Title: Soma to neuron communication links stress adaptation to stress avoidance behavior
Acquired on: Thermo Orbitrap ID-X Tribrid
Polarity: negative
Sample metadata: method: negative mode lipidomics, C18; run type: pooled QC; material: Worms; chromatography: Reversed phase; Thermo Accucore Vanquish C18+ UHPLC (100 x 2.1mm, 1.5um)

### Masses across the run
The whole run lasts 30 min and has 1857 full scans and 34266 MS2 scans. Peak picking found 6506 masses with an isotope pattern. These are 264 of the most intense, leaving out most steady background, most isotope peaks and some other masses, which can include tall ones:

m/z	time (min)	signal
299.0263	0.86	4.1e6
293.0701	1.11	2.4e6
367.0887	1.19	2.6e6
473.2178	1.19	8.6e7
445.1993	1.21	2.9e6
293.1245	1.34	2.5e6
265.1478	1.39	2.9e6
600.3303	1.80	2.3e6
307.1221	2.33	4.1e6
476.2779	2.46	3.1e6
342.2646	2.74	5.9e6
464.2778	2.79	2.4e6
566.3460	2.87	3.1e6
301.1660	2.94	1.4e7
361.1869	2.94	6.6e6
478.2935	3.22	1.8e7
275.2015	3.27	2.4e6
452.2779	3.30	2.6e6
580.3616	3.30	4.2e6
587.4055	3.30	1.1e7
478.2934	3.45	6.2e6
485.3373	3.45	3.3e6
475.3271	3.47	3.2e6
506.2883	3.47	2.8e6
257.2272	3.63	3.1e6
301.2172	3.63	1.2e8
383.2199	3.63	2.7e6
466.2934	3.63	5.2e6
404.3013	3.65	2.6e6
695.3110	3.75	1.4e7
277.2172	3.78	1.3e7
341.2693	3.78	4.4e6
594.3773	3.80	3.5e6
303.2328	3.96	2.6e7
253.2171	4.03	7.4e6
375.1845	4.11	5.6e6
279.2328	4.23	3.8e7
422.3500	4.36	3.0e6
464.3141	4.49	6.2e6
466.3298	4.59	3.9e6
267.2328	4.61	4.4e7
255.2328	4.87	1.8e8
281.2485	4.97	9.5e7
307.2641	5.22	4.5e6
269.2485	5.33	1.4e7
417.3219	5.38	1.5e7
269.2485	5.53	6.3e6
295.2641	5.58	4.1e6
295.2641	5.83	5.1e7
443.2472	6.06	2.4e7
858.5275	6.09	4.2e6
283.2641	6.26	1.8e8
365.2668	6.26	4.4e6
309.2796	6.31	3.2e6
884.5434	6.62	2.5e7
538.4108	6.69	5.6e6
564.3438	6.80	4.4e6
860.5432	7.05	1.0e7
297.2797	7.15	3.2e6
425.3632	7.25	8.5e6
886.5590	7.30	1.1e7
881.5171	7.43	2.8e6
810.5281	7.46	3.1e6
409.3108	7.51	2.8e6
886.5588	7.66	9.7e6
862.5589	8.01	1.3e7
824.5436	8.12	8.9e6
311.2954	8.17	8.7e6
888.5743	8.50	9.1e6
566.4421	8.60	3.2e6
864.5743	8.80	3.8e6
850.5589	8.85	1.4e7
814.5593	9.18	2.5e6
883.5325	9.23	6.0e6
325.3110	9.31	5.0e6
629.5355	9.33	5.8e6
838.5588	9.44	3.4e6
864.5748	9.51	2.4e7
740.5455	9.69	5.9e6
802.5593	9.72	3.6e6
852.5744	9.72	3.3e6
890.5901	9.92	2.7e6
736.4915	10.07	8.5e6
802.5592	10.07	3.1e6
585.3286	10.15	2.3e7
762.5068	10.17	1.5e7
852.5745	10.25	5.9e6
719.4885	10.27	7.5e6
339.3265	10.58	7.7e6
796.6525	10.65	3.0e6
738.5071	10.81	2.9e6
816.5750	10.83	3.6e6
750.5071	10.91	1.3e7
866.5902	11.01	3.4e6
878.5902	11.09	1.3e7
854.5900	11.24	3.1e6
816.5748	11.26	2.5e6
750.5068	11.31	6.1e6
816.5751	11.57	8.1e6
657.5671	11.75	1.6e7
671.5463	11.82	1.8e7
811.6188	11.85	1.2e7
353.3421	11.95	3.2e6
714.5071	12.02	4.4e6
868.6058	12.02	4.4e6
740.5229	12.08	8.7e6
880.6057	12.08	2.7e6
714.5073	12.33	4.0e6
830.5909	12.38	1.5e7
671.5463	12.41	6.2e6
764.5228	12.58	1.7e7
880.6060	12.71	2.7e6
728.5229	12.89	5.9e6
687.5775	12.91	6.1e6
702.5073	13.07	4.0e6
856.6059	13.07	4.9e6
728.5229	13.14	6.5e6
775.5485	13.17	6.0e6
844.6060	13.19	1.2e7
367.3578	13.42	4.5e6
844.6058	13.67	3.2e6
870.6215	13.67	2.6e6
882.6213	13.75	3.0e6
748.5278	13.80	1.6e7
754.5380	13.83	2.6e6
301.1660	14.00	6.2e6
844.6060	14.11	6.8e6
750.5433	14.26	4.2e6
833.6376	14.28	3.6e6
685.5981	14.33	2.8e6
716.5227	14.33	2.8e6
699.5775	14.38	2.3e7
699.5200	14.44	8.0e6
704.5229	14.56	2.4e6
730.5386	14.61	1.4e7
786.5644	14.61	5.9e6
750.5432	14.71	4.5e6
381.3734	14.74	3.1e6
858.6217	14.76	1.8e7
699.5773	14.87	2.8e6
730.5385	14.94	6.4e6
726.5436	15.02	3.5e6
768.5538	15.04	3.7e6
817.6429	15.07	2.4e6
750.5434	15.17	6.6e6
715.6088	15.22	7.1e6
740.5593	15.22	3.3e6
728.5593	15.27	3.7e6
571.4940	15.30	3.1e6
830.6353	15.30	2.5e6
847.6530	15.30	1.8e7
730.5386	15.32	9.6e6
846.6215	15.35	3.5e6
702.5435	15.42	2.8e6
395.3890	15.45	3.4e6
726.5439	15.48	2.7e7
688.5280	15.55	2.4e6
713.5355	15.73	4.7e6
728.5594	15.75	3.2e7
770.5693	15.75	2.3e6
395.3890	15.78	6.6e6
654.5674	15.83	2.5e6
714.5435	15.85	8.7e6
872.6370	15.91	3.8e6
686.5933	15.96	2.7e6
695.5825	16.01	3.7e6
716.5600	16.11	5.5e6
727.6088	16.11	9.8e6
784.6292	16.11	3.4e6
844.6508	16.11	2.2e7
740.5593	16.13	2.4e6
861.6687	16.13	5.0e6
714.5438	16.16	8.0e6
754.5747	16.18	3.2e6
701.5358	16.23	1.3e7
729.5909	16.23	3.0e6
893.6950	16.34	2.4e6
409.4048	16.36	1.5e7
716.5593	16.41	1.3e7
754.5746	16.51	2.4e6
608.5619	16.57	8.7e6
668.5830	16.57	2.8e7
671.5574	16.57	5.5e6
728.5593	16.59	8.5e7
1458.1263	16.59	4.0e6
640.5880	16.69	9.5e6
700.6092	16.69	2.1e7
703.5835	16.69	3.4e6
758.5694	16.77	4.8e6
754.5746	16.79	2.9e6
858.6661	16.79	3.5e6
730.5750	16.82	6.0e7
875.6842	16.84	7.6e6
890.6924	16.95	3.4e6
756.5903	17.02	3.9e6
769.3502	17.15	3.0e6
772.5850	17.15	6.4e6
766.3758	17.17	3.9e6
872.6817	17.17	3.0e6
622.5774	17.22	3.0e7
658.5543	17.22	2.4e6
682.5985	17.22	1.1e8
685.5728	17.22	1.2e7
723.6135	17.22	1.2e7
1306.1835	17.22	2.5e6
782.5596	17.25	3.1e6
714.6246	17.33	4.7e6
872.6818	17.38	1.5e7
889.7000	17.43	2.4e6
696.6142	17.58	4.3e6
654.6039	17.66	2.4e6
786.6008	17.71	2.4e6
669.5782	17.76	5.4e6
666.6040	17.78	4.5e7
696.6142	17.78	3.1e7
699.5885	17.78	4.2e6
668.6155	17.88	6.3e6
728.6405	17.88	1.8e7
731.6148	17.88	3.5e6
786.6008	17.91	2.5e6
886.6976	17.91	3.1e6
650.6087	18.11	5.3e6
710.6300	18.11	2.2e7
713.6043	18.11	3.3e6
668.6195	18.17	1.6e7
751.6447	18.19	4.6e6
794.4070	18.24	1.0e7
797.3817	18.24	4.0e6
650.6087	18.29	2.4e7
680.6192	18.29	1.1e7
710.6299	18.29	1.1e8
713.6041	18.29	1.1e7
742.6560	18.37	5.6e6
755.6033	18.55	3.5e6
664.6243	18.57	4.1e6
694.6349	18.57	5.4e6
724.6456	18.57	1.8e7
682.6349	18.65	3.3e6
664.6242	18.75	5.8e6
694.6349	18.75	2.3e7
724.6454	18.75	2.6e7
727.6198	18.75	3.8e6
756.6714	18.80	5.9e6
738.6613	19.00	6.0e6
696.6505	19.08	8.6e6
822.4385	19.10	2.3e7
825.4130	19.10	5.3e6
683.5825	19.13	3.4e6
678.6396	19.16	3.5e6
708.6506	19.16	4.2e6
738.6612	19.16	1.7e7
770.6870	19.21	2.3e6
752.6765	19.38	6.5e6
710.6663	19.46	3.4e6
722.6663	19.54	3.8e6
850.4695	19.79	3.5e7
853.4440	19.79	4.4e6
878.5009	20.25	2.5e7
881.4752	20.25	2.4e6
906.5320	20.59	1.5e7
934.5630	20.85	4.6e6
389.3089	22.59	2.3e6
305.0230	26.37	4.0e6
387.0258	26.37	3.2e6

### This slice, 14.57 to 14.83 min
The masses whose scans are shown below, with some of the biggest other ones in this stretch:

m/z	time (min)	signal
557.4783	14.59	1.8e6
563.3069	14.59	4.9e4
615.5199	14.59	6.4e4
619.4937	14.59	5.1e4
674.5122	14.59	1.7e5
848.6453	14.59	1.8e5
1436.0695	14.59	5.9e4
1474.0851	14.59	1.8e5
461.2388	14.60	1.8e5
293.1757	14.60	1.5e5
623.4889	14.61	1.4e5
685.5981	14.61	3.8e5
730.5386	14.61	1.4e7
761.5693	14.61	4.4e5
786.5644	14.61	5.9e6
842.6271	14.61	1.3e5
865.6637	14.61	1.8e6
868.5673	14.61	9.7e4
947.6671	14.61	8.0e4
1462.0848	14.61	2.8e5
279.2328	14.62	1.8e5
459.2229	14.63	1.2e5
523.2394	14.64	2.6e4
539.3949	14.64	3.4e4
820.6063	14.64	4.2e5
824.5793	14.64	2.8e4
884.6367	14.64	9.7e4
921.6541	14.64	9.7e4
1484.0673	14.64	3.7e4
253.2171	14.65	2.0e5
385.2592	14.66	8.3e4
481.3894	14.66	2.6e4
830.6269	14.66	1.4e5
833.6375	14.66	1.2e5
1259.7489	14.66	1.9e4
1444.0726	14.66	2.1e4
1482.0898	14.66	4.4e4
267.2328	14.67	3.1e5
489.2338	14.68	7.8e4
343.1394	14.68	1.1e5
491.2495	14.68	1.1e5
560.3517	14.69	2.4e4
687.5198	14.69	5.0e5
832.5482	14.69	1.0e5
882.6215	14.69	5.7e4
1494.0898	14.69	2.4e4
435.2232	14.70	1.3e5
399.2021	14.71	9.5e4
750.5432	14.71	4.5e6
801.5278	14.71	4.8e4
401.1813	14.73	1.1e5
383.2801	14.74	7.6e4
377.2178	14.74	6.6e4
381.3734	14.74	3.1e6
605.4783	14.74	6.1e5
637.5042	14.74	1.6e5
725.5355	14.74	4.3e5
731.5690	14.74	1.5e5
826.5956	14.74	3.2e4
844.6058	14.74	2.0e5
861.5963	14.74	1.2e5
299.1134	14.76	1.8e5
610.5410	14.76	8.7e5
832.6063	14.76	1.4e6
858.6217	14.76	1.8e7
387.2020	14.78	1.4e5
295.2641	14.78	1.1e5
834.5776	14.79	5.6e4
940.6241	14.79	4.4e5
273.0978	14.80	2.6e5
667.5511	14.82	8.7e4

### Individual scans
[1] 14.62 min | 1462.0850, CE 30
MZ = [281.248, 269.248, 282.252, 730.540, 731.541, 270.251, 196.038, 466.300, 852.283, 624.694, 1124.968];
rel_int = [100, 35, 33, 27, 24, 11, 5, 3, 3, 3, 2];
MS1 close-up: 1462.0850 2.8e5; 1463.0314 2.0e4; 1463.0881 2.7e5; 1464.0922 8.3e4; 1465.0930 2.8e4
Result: The ion is C80H155N2O16P2-. Class: Glycerophospholipids. This ion alone may not settle the call.
Peak assignments:
196.038 C5H11NO5P-
269.248 C17H33O2-
281.248 C18H33O2-

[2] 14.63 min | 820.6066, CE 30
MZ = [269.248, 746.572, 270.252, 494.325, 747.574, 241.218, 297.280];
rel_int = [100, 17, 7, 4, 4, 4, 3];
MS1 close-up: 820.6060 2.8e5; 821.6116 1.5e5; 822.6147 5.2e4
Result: Fragments are those of a phosphatidylcholine. Mass fits PC 17:0_17:0, C42H84NO8P, as [M+CH3COO]-. Branching and the place of the chain on the backbone are not determined.
Peak assignments:
269.248 C17H33O2-
494.325 C24H49NO7P-
746.572 C41H81NO8P- (loss of C3H6O2)

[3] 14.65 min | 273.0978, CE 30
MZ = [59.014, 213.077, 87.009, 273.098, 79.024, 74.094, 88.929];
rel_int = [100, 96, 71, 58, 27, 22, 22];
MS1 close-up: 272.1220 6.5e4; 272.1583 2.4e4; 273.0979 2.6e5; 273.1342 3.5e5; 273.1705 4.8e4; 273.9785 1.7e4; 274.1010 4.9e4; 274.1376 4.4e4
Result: Tentative composition C12H17O7-. The spectrum may be mixed.
Peak assignments:
59.014 C2H3O2-
87.009 C3H3O3- (loss of C9H14O4)
213.077 C10H13O5- (loss of C2H4O2)
273.098 C12H17O7- precursor

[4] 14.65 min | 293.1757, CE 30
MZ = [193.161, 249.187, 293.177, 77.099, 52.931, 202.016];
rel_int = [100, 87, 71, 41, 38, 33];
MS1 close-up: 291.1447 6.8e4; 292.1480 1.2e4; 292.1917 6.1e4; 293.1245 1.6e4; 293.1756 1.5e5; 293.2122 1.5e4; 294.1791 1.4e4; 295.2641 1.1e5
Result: The ion is C17H25O4-.
Peak assignments:
193.161 C13H21O- (loss of C4H4O3)
249.187 C16H25O2- (loss of CO2)
293.177 C17H25O4- precursor

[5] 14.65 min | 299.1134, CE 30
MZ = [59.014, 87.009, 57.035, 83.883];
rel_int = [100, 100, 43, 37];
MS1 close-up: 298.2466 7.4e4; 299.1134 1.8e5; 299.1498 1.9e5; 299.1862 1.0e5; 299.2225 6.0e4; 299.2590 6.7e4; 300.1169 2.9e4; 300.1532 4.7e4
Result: The ion is C14H19O7-.
Peak assignments:
57.035 C3H5O-
59.014 C2H3O2-
87.009 C3H3O3-

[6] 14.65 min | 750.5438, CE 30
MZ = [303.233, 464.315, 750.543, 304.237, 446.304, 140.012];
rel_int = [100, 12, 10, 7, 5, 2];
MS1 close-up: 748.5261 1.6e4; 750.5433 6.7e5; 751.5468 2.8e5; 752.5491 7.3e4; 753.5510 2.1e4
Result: Likely formula C43H78NO7P ([M-H]-, ion C43H77NO7P-). Class: Glycerophospholipids.
Peak assignments:
303.233 C20H31O2-
446.304 C23H45NO5P-
464.315 C23H47NO6P-
750.543 C43H77NO7P- precursor

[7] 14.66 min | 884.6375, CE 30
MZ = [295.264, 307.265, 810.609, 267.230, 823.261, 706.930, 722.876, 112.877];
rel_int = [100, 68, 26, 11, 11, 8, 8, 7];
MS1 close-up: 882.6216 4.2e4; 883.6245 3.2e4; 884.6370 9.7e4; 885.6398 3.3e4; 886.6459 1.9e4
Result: Likely formula C47H88NO8P ([M+CH3COO]-, ion C49H91NO10P-). Class: Glycerophospholipids.
Peak assignments:
295.264 C19H35O2-
307.265 C20H35O2-

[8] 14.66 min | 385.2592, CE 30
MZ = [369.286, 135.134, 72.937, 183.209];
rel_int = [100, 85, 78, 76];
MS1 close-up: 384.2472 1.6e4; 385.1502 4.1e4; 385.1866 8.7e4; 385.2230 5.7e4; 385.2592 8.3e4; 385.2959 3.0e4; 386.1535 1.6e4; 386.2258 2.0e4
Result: Tentative composition C21H37O6-. A better scan would help confirm this. Much of the strong signal is not assigned to this ion. The spectrum may be mixed.

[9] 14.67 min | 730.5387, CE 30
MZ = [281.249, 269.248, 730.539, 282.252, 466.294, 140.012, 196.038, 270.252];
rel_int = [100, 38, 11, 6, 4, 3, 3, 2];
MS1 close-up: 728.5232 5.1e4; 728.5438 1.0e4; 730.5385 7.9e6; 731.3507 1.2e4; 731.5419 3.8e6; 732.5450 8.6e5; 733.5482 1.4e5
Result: phosphatidylethanolamine; PE 17:0_18:1; C40H78NO8P; [M-H]-. Chain lengths come from the fragments; sn-positions and double-bond positions are open.
Peak assignments:
269.248 C17H33O2-
281.249 C18H33O2-
466.294 C22H45NO7P-
730.539 C40H77NO8P- precursor

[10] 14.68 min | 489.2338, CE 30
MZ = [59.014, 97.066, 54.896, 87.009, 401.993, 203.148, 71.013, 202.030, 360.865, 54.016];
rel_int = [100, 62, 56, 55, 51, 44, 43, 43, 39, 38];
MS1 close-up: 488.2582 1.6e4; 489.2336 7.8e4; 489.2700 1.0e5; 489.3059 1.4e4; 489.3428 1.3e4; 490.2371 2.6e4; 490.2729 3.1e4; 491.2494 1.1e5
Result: Tentative composition C23H37O11-. A better scan would help confirm this. Much of the strong signal is not assigned to this ion. The spectrum may be mixed.

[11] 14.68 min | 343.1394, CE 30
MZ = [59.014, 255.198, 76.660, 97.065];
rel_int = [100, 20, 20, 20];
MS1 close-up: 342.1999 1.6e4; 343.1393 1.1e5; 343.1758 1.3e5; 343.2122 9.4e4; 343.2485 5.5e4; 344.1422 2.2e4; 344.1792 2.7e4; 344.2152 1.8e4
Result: Tentative composition C16H23O8-. The spectrum may be mixed.
Peak assignments:
59.014 C2H3O2-
97.065 C6H9O-

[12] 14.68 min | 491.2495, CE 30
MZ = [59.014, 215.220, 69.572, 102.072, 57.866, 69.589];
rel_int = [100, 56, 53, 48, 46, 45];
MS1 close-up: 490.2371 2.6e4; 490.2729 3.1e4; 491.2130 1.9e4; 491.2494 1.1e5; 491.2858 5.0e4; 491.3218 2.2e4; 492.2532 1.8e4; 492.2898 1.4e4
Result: Tentative composition C23H39O11-. A better scan would help confirm this. Much of the strong signal is not assigned to this ion.

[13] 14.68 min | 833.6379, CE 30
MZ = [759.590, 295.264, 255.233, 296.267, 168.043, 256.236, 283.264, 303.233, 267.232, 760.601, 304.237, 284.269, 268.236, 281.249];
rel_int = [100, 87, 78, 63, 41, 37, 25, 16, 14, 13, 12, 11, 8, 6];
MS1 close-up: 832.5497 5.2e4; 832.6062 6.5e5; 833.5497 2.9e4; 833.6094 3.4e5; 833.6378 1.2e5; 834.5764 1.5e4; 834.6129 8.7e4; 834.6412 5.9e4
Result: Probably SM 38:1;O3, C43H87N2O7P, as [M+CH3COO]-. A better scan would help confirm this. The spectrum may be mixed.
Peak assignments:
168.043 C4H11NO4P-
255.233 C16H31O2-
267.232 C17H31O2-
281.249 C18H33O2-
283.264 C18H35O2-
295.264 C19H35O2-
303.233 C20H31O2-
759.590 C43H84O8P- (loss of C2H6N2O)

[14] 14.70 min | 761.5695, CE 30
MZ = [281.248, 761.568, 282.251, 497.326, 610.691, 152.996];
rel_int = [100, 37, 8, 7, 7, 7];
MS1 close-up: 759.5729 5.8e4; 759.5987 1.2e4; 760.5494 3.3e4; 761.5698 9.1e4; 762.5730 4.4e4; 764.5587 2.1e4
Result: Tentative composition C42H82O9P-.
Peak assignments:
152.996 C3H6O5P-
281.248 C18H33O2-
761.568 C42H82O9P- precursor

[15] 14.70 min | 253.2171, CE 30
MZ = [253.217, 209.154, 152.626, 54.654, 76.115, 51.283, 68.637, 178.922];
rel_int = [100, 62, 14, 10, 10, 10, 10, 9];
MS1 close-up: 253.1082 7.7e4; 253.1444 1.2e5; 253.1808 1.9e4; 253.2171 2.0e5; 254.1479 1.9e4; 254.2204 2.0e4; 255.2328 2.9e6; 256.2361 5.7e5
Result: The ion is C16H29O2-. A better scan would help confirm this. The spectrum may be mixed.

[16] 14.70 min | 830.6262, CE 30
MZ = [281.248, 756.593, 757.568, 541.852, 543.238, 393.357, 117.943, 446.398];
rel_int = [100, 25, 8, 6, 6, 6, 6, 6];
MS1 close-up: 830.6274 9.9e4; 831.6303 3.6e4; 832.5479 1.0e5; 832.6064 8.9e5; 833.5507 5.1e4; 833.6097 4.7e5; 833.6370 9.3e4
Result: Probably PE O-40:2, C45H88NO7P, as [M+HCOO]-.
Peak assignments:
281.248 C18H33O2-

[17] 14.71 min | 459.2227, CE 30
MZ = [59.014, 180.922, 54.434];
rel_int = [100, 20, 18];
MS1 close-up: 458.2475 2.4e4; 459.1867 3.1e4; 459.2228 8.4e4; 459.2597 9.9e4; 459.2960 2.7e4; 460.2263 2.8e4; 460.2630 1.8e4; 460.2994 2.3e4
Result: Tentative composition C22H35O10-. This ion alone may not settle the call. The spectrum may be mixed.
Peak assignments:
59.014 C2H3O2-

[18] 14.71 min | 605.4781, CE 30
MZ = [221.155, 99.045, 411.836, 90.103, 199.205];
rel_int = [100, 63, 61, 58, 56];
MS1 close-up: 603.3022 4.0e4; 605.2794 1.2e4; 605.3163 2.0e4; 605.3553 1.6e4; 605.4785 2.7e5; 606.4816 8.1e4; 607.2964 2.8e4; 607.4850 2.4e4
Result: Tentative composition C37H65O6-. A better scan would help confirm this. Much of the strong signal is not assigned to this ion.

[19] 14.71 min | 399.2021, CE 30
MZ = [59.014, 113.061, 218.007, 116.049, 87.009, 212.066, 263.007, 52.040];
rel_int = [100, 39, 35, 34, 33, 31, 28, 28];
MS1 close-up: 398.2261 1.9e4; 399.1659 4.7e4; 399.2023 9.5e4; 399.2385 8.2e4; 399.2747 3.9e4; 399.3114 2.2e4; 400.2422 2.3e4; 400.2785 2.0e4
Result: Tentative composition C20H31O8-. The spectrum may be mixed.
Peak assignments:
59.014 C2H3O2-
87.009 C3H3O3-
113.061 C6H9O2-
218.007 C7H6O8-•

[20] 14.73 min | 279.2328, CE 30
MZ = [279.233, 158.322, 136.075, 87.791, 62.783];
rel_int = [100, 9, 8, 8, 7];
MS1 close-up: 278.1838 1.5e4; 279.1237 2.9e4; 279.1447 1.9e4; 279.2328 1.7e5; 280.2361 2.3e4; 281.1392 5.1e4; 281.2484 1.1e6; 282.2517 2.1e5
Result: Tentative composition C18H31O2-. A better scan would help confirm this.

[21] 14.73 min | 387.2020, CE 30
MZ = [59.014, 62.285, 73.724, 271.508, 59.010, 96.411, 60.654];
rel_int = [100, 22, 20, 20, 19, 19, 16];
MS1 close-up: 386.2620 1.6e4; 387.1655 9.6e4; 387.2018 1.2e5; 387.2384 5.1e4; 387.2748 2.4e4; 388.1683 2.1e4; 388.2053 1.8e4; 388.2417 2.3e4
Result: The ion is C19H31O8-. A better scan would help confirm this. Much of the strong signal is not assigned to this ion. The spectrum may be mixed.

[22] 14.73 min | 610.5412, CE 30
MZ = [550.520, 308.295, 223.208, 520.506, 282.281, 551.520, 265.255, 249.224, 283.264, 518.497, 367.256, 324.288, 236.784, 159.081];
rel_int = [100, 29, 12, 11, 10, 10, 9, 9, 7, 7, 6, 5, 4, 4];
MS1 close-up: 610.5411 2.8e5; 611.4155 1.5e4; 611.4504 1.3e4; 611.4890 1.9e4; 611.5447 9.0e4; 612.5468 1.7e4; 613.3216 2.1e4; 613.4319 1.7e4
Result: Likely formula C35H69NO3 ([M+CH3COO]-, ion C37H72NO5-). Class: Sphingolipids.
Peak assignments:
159.081 C11H11O-
283.264 C18H35O2-
550.520 C35H68NO3- (loss of C2H4O2)

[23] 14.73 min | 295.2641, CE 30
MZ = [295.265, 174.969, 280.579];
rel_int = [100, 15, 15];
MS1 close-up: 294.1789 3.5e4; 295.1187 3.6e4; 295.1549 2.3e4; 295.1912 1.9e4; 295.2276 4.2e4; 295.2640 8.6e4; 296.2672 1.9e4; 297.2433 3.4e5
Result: The ion is C19H35O2-. Possibly formed in the source. The spectrum may be mixed.

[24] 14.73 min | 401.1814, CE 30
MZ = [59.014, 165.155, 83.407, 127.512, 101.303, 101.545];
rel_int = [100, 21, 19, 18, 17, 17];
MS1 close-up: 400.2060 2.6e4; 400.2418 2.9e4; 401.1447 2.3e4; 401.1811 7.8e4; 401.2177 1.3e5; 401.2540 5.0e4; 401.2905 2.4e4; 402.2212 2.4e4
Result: The ion is C19H29O9-. A better scan would help confirm this. The spectrum may be mixed.
Peak assignments:
59.014 C2H3O2-

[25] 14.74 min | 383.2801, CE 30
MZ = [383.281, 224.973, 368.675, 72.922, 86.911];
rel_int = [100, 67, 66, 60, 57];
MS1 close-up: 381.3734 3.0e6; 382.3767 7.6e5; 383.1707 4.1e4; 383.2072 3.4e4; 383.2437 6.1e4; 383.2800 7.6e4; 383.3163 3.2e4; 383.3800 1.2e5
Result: The ion is C22H39O5-. A better scan would help confirm this. The spectrum may be mixed.

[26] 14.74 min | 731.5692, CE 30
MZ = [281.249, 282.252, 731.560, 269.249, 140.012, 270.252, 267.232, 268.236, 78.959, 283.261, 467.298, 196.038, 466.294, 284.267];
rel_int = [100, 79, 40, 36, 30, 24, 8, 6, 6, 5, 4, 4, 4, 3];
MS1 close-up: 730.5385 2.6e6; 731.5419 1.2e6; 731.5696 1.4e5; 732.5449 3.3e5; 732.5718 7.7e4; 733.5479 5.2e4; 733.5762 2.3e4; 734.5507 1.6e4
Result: A weak lead: PE-Cer 38:1;O3, C40H81N2O7P, [M-H]-. The spectrum may be mixed.
Peak assignments:
78.959 O3P-
140.012 C2H7NO4P-
267.232 C17H31O2-
269.249 C17H33O2-
281.249 C18H33O2-

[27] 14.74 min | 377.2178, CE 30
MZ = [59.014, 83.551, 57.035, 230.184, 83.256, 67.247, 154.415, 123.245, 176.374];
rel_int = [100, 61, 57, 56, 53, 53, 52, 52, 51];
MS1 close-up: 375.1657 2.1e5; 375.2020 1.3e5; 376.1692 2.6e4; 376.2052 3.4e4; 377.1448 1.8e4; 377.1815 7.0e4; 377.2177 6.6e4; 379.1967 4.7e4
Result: Tentative composition C18H33O8-. Much of the strong signal is not assigned to this ion. The spectrum may be mixed.

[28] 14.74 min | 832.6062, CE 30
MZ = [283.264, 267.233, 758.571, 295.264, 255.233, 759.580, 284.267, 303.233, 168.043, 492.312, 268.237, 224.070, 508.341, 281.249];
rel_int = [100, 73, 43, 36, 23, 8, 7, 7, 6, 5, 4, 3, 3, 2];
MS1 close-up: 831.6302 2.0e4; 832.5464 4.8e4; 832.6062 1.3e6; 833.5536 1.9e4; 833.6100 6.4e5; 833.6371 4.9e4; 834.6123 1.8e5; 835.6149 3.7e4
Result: Level 3: PC 17:1_18:0 | C43H84NO8P | [M+CH3COO]-. Chain lengths come from the fragments; sn-positions and double-bond positions are open.
Peak assignments:
168.043 C4H11NO4P-
255.233 C16H31O2-
267.233 C17H31O2-
283.264 C18H35O2-
295.264 C19H35O2-
303.233 C20H31O2-
758.571 C42H81NO8P- (loss of C3H6O2)

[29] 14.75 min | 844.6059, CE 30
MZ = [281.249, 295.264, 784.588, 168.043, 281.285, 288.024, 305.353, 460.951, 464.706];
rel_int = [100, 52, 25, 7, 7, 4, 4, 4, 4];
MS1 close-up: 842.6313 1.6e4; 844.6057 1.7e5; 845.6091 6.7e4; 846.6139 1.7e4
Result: The fragments point to phosphatidylcholine: PC 18:1_19:1, C45H86NO8P, [M+HCOO]-. Double-bond positions are not determined.
Peak assignments:
168.043 C4H11NO4P-
281.249 C18H33O2-
281.285 C19H37O-
295.264 C19H35O2-
784.588 C44H83NO8P- (loss of C2H4O2)

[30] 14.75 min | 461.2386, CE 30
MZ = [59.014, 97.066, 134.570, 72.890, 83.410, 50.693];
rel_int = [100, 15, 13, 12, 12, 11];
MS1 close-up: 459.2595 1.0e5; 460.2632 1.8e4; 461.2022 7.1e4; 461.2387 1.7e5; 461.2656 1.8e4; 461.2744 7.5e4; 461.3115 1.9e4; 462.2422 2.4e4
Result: Tentative composition C22H37O10-. The spectrum may be mixed.
Peak assignments:
59.014 C2H3O2-
97.066 C6H9O-

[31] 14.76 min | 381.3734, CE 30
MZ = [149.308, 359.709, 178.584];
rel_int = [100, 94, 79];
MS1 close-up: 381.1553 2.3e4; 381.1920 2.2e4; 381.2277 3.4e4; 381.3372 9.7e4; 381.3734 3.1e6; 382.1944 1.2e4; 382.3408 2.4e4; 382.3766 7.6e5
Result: Tentative composition C25H49O2-. A better scan would help confirm this. Much of the strong signal is not assigned to this ion.

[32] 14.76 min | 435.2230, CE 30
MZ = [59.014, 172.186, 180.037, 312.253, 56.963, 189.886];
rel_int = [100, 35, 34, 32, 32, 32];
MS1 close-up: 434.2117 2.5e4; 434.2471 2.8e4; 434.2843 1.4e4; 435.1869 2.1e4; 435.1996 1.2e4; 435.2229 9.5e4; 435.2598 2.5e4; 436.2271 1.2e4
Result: The ion is C20H35O10-. A better scan would help confirm this. Much of the strong signal is not assigned to this ion.

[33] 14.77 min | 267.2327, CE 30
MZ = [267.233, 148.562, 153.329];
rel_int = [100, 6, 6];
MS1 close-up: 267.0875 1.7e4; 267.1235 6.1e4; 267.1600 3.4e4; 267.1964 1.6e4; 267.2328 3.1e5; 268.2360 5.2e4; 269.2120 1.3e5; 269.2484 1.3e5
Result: The ion is C17H31O2-. A better scan would help confirm this.

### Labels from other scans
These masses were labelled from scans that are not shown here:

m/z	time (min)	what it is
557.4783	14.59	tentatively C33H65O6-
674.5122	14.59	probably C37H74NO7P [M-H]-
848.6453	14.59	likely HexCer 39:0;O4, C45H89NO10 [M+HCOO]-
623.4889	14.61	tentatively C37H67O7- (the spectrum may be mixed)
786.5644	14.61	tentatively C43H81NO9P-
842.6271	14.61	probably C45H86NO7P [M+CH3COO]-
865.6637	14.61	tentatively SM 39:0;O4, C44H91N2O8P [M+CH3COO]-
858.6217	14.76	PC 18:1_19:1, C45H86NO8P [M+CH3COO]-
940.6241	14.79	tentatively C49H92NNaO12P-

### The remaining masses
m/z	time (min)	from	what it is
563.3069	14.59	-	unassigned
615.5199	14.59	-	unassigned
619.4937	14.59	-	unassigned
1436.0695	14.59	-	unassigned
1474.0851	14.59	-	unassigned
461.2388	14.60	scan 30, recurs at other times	tentatively C22H37O10- (the spectrum may be mixed) (perhaps background, or a peak's tail)
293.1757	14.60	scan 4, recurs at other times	C17H25O4- (perhaps background, or a peak's tail)
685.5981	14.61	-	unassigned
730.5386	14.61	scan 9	PE 17:0_18:1, C40H78NO8P [M-H]-
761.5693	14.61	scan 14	tentatively C42H82O9P-
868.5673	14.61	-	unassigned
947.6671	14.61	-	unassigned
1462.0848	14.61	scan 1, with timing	probably [2M-H]- of the molecule that gives 730.5386 (PE 17:0_18:1)
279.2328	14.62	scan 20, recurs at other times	tentatively C18H31O2- (perhaps background, or a peak's tail)
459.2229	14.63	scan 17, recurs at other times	tentatively C22H35O10- (the spectrum may be mixed) (perhaps background, or a peak's tail)
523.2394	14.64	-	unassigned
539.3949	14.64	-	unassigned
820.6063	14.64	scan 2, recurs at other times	PC 17:0_17:0, C42H84NO8P [M+CH3COO]- (perhaps background, or a peak's tail)
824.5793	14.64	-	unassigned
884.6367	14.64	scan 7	probably C47H88NO8P [M+CH3COO]-
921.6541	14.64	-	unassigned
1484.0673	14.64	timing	probably [2M+Na-2H]- of the molecule that gives 730.5386 (PE 17:0_18:1)
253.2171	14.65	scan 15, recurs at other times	probably C16H29O2- (the spectrum may be mixed) (perhaps background, or a peak's tail)
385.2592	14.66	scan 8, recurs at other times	tentatively C21H37O6- (the spectrum may be mixed) (perhaps background, or a peak's tail)
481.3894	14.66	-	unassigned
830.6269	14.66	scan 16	likely PE O-40:2, C45H88NO7P [M+HCOO]-
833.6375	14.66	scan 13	likely SM 38:1;O3, C43H87N2O7P [M+CH3COO]- (the spectrum may be mixed)
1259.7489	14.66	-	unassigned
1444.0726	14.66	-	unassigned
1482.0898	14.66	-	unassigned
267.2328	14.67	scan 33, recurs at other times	probably C17H31O2- (perhaps background, or a peak's tail)
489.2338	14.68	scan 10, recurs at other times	tentatively C23H37O11- (the spectrum may be mixed) (perhaps background, or a peak's tail)
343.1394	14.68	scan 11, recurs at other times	tentatively C16H23O8- (the spectrum may be mixed) (perhaps background, or a peak's tail)
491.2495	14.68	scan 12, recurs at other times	tentatively C23H39O11- (the spectrum may be mixed) (perhaps background, or a peak's tail)
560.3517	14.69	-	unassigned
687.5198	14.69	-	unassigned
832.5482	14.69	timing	probably [M-H+CH3COONa]- of the molecule that gives 750.5432 (C43H78NO7P)
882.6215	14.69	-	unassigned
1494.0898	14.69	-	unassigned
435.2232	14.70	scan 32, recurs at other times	probably C20H35O10- (the spectrum may be mixed) (perhaps background, or a peak's tail)
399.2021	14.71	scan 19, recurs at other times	tentatively C20H31O8- (the spectrum may be mixed) (perhaps background, or a peak's tail)
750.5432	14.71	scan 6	probably C43H78NO7P [M-H]-
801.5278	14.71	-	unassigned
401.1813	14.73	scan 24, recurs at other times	probably C19H29O9- (the spectrum may be mixed) (perhaps background, or a peak's tail)
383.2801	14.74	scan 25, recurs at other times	probably C22H39O5- (the spectrum may be mixed) (perhaps background, or a peak's tail)
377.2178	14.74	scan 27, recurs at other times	tentatively C18H33O8- (the spectrum may be mixed) (perhaps background, or a peak's tail)
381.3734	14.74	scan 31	tentatively C25H49O2- (the spectrum may be mixed)
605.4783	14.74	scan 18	tentatively C37H65O6- (the spectrum may be mixed)
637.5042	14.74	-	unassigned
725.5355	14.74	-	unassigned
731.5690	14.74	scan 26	tentatively PE-Cer 38:1;O3, C40H81N2O7P [M-H]- (the spectrum may be mixed)
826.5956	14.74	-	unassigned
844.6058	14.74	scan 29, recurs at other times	PC 18:1_19:1, C45H86NO8P [M+HCOO]- (perhaps background, or a peak's tail)
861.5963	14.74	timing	probably [M+NO3]- of the molecule that gives 858.6217 (PC 18:1_19:1)
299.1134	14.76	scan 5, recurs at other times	C14H19O7- (perhaps background, or a peak's tail)
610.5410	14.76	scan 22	probably C35H69NO3 [M+CH3COO]-
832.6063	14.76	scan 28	PC 17:1_18:0, C43H84NO8P [M+CH3COO]-
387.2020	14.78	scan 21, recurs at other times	probably C19H31O8- (the spectrum may be mixed) (perhaps background, or a peak's tail)
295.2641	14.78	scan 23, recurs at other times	probably C19H35O2- (the spectrum may be mixed) (perhaps background, or a peak's tail)
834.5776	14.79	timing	probably [M+Cl]- of the molecule that gives 858.6217 (PC 18:1_19:1)
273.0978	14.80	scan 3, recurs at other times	tentatively C12H17O7- (the spectrum may be mixed) (perhaps background, or a peak's tail)
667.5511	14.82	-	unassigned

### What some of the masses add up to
- At 14.61 min, 3 masses probably come from one molecule, PE 17:0_18:1 (C40H78NO8P): 730.5386 [M-H]-, 1462.0848 [2M-H]- and 1484.0673 [2M+Na-2H]-.
- At 14.71 min, 2 masses probably come from one molecule, C43H78NO7P: 750.5432 [M-H]- and 832.5482 [M-H+CH3COONa]-.
- At 14.76 min, 3 masses probably come from one molecule, PC 18:1_19:1 (C45H86NO8P): 858.6217 [M+CH3COO]-, 834.5776 [M+Cl]- and 861.5963 [M+NO3]-.